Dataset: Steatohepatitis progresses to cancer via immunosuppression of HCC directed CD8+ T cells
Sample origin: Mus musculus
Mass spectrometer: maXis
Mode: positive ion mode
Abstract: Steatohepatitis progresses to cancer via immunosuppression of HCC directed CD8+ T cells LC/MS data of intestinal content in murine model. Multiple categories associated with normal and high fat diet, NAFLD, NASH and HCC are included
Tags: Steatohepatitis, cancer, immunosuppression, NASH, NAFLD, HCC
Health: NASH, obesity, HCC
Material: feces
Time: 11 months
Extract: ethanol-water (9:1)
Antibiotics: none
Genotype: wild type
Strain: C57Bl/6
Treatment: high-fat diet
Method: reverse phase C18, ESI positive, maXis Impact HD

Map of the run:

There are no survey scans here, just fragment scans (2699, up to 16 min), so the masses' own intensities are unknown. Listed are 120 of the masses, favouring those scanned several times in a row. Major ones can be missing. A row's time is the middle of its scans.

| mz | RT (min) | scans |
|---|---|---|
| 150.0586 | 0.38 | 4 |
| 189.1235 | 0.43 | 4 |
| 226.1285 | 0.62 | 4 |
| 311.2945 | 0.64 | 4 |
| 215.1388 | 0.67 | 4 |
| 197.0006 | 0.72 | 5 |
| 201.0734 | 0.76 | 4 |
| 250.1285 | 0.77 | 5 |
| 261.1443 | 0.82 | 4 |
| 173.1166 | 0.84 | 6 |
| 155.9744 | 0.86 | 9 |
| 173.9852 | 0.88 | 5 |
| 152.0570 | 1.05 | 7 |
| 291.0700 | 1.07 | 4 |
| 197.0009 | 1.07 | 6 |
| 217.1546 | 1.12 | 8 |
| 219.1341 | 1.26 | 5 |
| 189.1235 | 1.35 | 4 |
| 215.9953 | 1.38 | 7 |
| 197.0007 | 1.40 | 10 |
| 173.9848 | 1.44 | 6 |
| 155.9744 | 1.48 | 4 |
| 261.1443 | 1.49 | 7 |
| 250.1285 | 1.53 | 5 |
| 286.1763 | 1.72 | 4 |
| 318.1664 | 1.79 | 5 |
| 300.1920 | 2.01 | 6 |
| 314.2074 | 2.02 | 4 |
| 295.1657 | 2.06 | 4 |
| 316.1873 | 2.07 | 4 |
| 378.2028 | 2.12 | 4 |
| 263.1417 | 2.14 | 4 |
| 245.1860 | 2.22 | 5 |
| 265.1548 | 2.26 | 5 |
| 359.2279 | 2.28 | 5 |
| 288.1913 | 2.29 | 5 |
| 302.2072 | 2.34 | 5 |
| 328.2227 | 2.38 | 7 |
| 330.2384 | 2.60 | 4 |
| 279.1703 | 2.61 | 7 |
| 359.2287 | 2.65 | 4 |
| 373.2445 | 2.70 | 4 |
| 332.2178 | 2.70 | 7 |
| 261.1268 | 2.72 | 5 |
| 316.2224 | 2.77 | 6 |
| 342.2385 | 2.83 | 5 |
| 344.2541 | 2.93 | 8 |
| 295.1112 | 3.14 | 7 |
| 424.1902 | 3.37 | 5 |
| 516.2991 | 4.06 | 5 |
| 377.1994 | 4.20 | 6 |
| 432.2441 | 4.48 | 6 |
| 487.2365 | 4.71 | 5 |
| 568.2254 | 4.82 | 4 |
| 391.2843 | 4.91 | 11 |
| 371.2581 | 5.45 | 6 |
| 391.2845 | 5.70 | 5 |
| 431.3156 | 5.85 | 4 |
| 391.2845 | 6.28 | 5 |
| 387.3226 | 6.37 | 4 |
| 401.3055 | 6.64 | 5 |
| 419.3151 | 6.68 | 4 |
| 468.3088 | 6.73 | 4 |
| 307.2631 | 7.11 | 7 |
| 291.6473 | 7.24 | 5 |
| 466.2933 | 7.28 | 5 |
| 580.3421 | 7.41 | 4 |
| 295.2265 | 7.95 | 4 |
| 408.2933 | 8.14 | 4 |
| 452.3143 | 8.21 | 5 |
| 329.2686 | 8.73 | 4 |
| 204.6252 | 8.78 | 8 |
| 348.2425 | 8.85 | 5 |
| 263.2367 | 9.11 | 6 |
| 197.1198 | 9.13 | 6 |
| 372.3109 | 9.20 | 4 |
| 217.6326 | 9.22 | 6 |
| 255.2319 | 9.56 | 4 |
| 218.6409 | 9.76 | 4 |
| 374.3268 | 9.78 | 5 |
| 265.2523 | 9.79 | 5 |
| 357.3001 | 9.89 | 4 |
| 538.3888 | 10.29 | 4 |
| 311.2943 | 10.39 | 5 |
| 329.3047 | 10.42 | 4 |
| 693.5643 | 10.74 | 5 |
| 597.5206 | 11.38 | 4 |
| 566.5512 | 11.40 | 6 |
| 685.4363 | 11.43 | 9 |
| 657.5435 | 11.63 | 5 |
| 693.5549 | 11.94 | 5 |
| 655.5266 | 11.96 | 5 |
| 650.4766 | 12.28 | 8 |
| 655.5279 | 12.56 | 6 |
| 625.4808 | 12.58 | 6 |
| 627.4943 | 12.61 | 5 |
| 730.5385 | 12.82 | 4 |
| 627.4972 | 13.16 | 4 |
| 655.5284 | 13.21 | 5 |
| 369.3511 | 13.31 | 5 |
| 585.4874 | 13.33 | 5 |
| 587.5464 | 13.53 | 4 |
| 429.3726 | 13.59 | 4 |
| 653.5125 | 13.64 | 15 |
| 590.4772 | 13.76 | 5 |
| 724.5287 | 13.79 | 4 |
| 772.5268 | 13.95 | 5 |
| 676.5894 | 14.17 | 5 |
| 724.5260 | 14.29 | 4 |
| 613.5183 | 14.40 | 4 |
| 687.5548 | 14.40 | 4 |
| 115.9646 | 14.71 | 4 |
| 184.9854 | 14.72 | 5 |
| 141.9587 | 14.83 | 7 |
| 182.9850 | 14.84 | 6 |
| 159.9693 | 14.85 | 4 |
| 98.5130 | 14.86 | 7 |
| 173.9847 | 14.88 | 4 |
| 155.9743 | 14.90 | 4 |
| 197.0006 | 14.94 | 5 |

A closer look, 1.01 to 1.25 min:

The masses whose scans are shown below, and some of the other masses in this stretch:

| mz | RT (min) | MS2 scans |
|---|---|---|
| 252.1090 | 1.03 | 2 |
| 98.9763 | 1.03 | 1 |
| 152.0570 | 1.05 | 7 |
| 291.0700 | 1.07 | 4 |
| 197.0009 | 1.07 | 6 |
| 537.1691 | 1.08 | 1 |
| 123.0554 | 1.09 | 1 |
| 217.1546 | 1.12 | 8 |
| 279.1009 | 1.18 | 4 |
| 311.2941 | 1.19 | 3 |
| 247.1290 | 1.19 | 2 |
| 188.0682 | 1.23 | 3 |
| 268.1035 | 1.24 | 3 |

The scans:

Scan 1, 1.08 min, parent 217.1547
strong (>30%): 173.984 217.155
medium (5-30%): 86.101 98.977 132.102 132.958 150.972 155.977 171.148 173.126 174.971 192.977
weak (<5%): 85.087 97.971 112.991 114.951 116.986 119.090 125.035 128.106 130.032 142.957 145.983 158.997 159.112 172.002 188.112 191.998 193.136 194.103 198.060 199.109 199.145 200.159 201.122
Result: Composition C10H21N2O3+; not identified further. This scan alone may not settle the call.

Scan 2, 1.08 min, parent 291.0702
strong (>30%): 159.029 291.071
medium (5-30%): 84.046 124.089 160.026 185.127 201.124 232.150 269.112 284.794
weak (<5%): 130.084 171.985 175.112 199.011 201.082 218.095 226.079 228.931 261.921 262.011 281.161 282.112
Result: Likely Inosine, O=c1nc[nH]c2c1ncn2C1OC(CO)C(O)C1O (C10H12N4O5, [M+Na]+). Confidence 0.85. Class: Purine nucleosides. This ion alone may not settle the call.
Peak formulas, by exact mass:
  m/z 291.071 C10H12N4NaO5+ (precursor)
  m/z 159.029 C5H4N4NaO+

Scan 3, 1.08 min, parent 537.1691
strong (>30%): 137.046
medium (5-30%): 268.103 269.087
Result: Composition C20H25N8O10+; not identified further. Confidence 0.91. Class: Purine nucleosides.
Peak formulas, by exact mass:
  m/z 268.103 C9H18NO8+

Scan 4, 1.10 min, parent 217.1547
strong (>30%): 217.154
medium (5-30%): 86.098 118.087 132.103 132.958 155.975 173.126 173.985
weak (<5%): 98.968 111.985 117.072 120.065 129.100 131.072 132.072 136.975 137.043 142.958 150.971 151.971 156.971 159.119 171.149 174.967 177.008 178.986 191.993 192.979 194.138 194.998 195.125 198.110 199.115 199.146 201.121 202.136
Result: Composition C10H21N2O3+; not identified further. This scan alone may not settle the call.

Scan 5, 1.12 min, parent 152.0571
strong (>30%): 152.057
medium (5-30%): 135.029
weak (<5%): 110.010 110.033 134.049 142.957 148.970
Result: Composition C5H6N5O+; not identified further.

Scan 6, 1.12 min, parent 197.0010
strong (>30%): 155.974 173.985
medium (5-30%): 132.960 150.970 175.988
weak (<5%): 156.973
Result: Reads as inorganic or metal-containing ion. Confidence 0.80.

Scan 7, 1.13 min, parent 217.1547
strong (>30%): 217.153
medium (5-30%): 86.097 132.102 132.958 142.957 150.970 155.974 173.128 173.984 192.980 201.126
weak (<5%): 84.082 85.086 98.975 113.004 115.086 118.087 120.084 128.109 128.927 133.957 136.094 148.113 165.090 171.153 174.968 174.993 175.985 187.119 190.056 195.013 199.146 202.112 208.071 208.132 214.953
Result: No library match. No formula scored well. Small ions: 118.087 C5H12NO2+, 86.097 C5H12N+, 84.082 C5H10N+.

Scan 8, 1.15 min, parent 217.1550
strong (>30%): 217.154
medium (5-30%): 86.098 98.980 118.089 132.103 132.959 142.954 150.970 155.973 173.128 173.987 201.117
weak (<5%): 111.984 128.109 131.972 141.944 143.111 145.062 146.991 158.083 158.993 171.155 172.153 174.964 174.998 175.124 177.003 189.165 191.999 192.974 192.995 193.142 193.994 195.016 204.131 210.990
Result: Composition C10H21N2O3+; not identified further. This scan alone may not settle the call.

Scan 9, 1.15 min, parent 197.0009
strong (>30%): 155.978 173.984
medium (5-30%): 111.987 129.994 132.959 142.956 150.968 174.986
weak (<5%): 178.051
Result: Reads as inorganic or metal-containing ion. Confidence 0.80.

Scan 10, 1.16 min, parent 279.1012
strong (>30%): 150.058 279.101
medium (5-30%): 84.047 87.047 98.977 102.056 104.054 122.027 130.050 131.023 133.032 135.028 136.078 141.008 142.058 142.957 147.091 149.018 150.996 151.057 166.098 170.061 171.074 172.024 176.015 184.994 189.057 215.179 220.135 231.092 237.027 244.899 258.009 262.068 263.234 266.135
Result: Ion C10H19N2O5S+, likely [M+H]+ of C10H18N2O5S; structure open. Confidence 0.81. Class: Carboxylic acids and derivatives.
Ranked candidates for C10H18N2O5S [M+H]+:
  45% gamma-Glutamylmethionine, CSCCC(NC(=O)CCC(N)C(=O)O)C(=O)O
  3% Gaburedin F, CSCCC(NC(=O)NCCCC(=O)O)C(=O)O
  52% something else
Peak formulas, by exact mass:
  m/z 279.101 C10H19N2O5S+ (precursor)
  m/z 172.024 C6H6NO5+
  m/z 150.058 C5H12NO2S+
  m/z 149.018 C7H5N2S+
  m/z 133.032 C5H9O2S+
  m/z 130.050 C5H8NO3+
  m/z 122.027 C3H8NO2S+
  m/z 104.054 C4H10NS+
  m/z 102.056 C4H8NO2+
  m/z 98.977 C3HNOS+•

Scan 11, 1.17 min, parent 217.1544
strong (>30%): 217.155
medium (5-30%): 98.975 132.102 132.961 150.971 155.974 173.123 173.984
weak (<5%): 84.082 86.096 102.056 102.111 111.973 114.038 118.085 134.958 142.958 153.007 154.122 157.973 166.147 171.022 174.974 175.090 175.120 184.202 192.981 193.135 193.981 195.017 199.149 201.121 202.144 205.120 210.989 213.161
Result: Composition C10H21N2O3+; not identified further. This scan alone may not settle the call.

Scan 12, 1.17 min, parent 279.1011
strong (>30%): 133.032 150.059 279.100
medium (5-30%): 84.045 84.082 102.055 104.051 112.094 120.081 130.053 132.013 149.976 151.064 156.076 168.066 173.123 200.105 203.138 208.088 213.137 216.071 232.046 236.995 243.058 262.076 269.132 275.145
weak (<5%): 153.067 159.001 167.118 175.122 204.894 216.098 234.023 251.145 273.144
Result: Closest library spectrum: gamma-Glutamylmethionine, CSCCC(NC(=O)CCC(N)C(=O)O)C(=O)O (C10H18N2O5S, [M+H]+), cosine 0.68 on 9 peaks; too weak to name it. Ranked ion formulas (unconfirmed): C10H19N2O5S+ 0.62. Top candidate: [M+H]+ of C10H18N2O5S. If C10H19N2O5S+: assigned ions: 262.076 C10H16NO5S+, 168.066 C8H10NO3+, 167.118 C9H15N2O+, 150.059 C5H12NO2S+, 133.032 C5H9O2S+, 120.081 C8H10N+, 102.055 C4H8NO2+, 84.082 C5H10N+, 84.045 C4H6NO+. Mass differences fit NH3 to 262.076, C5H7NO3 to 150.059.

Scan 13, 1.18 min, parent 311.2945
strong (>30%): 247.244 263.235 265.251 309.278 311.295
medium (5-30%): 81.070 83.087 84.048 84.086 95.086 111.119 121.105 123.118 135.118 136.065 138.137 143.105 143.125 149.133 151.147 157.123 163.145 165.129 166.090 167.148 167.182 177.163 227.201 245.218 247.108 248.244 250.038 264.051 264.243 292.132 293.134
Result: Composition C20H39O2+; not identified further.

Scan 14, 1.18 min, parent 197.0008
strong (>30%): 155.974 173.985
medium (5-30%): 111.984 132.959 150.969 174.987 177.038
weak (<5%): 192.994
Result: Reads as inorganic or metal-containing ion. Confidence 0.80.

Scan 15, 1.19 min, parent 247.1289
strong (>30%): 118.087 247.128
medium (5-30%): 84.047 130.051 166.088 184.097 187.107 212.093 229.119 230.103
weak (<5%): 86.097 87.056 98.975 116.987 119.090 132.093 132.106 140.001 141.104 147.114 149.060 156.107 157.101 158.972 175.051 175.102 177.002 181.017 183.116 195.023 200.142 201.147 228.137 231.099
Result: Ion C10H19N2O5+, likely [M+H]+ of C10H18N2O5; structure open. Confidence 0.97. Class: Carboxylic acids and derivatives.
Ranked candidates for C10H18N2O5 [M+H]+:
  15% gamma-glutamylvaline, CC(C)C(NC(=O)CCC(N)C(=O)O)C(=O)O
  85% something else
Peak formulas, by exact mass:
  m/z 247.128 C10H19N2O5+ (precursor)
  m/z 231.099 C9H15N2O5+ (CH4 lost)
  m/z 230.103 C10H16NO5+ (NH3 lost)
  m/z 229.119 C10H17N2O4+ (H2O lost)
  m/z 212.093 C10H14NO4+ (H2O + NH3 lost)
  m/z 184.097 C9H14NO3+ (CH5NO2 lost)
  m/z 149.060 C9H9O2+
  m/z 130.051 C5H8NO3+
  m/z 118.087 C5H12NO2+
  m/z 87.056 C3H7N2O+
  m/z 86.097 C5H12N+

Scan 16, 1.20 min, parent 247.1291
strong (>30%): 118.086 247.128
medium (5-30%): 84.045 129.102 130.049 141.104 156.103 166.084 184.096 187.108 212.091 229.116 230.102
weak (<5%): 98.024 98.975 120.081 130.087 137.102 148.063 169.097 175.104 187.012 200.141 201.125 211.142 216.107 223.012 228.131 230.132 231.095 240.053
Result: Ion C10H19N2O5+, likely [M+H]+ of C10H18N2O5; structure open. Confidence 0.88. Class: Carboxylic acids and derivatives. This scan alone may not settle the call.
Ranked candidates for C10H18N2O5 [M+H]+:
  34% gamma-glutamylvaline, CC(C)C(NC(=O)CCC(N)C(=O)O)C(=O)O
  14% 2-amino-5-[[(1S)-1-carboxybutyl]amino]-5-oxopentanoic acid, CCCC(NC(=O)CCC(N)C(=O)O)C(=O)O
  52% something else
Peak formulas, by exact mass:
  m/z 247.128 C10H19N2O5+ (precursor)
  m/z 230.102 C10H16NO5+ (NH3 lost)
  m/z 201.125 C9H17N2O3+ (CH2O2 lost)
  m/z 187.108 C8H15N2O3+ (C2H4O2 lost)
  m/z 169.097 C8H13N2O2+ (C2H6O3 lost)
  m/z 156.103 C8H14NO2+ (C2H5NO3 lost)
  m/z 130.087 C6H12NO2+
  m/z 129.102 C6H13N2O+
  m/z 120.081 C8H10N+
  m/z 118.086 C5H12NO2+
  m/z 98.024 C4H4NO2+
  m/z 84.045 C4H6NO+

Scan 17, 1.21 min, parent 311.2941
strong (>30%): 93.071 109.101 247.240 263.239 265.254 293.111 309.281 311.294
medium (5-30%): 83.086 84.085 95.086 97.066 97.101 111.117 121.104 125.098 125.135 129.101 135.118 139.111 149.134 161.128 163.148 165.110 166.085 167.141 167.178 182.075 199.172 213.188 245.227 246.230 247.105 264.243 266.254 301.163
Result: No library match. No formula scored well. Mass differences fit C2H6O to 265.254. Small ions: 111.117 C8H15+, 109.101 C8H13+, 97.101 C7H13+, 97.066 C6H9O+, 95.086 C7H11+, 93.071 C7H9+, 83.086 C6H11+.

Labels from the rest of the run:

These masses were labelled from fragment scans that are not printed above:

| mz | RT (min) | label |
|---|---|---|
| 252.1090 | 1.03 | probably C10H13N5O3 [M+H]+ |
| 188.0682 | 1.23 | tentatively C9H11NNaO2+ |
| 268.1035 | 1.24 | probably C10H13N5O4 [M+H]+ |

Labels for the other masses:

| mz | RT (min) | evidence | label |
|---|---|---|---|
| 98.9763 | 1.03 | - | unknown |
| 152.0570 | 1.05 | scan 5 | probably C5H6N5O+ |
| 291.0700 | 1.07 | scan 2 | likely Inosine, C10H12N4O5 [M+Na]+ |
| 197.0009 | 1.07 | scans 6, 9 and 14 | probably an inorganic or metal-containing ion |
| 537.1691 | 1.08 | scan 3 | C20H25N8O10+ |
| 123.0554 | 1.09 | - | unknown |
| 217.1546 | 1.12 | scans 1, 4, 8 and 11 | probably C10H21N2O3+ |
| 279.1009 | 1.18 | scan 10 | probably C10H18N2O5S [M+H]+ |
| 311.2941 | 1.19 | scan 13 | probably C20H39O2+ |
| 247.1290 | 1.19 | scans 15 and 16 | probably C10H18N2O5 [M+H]+ |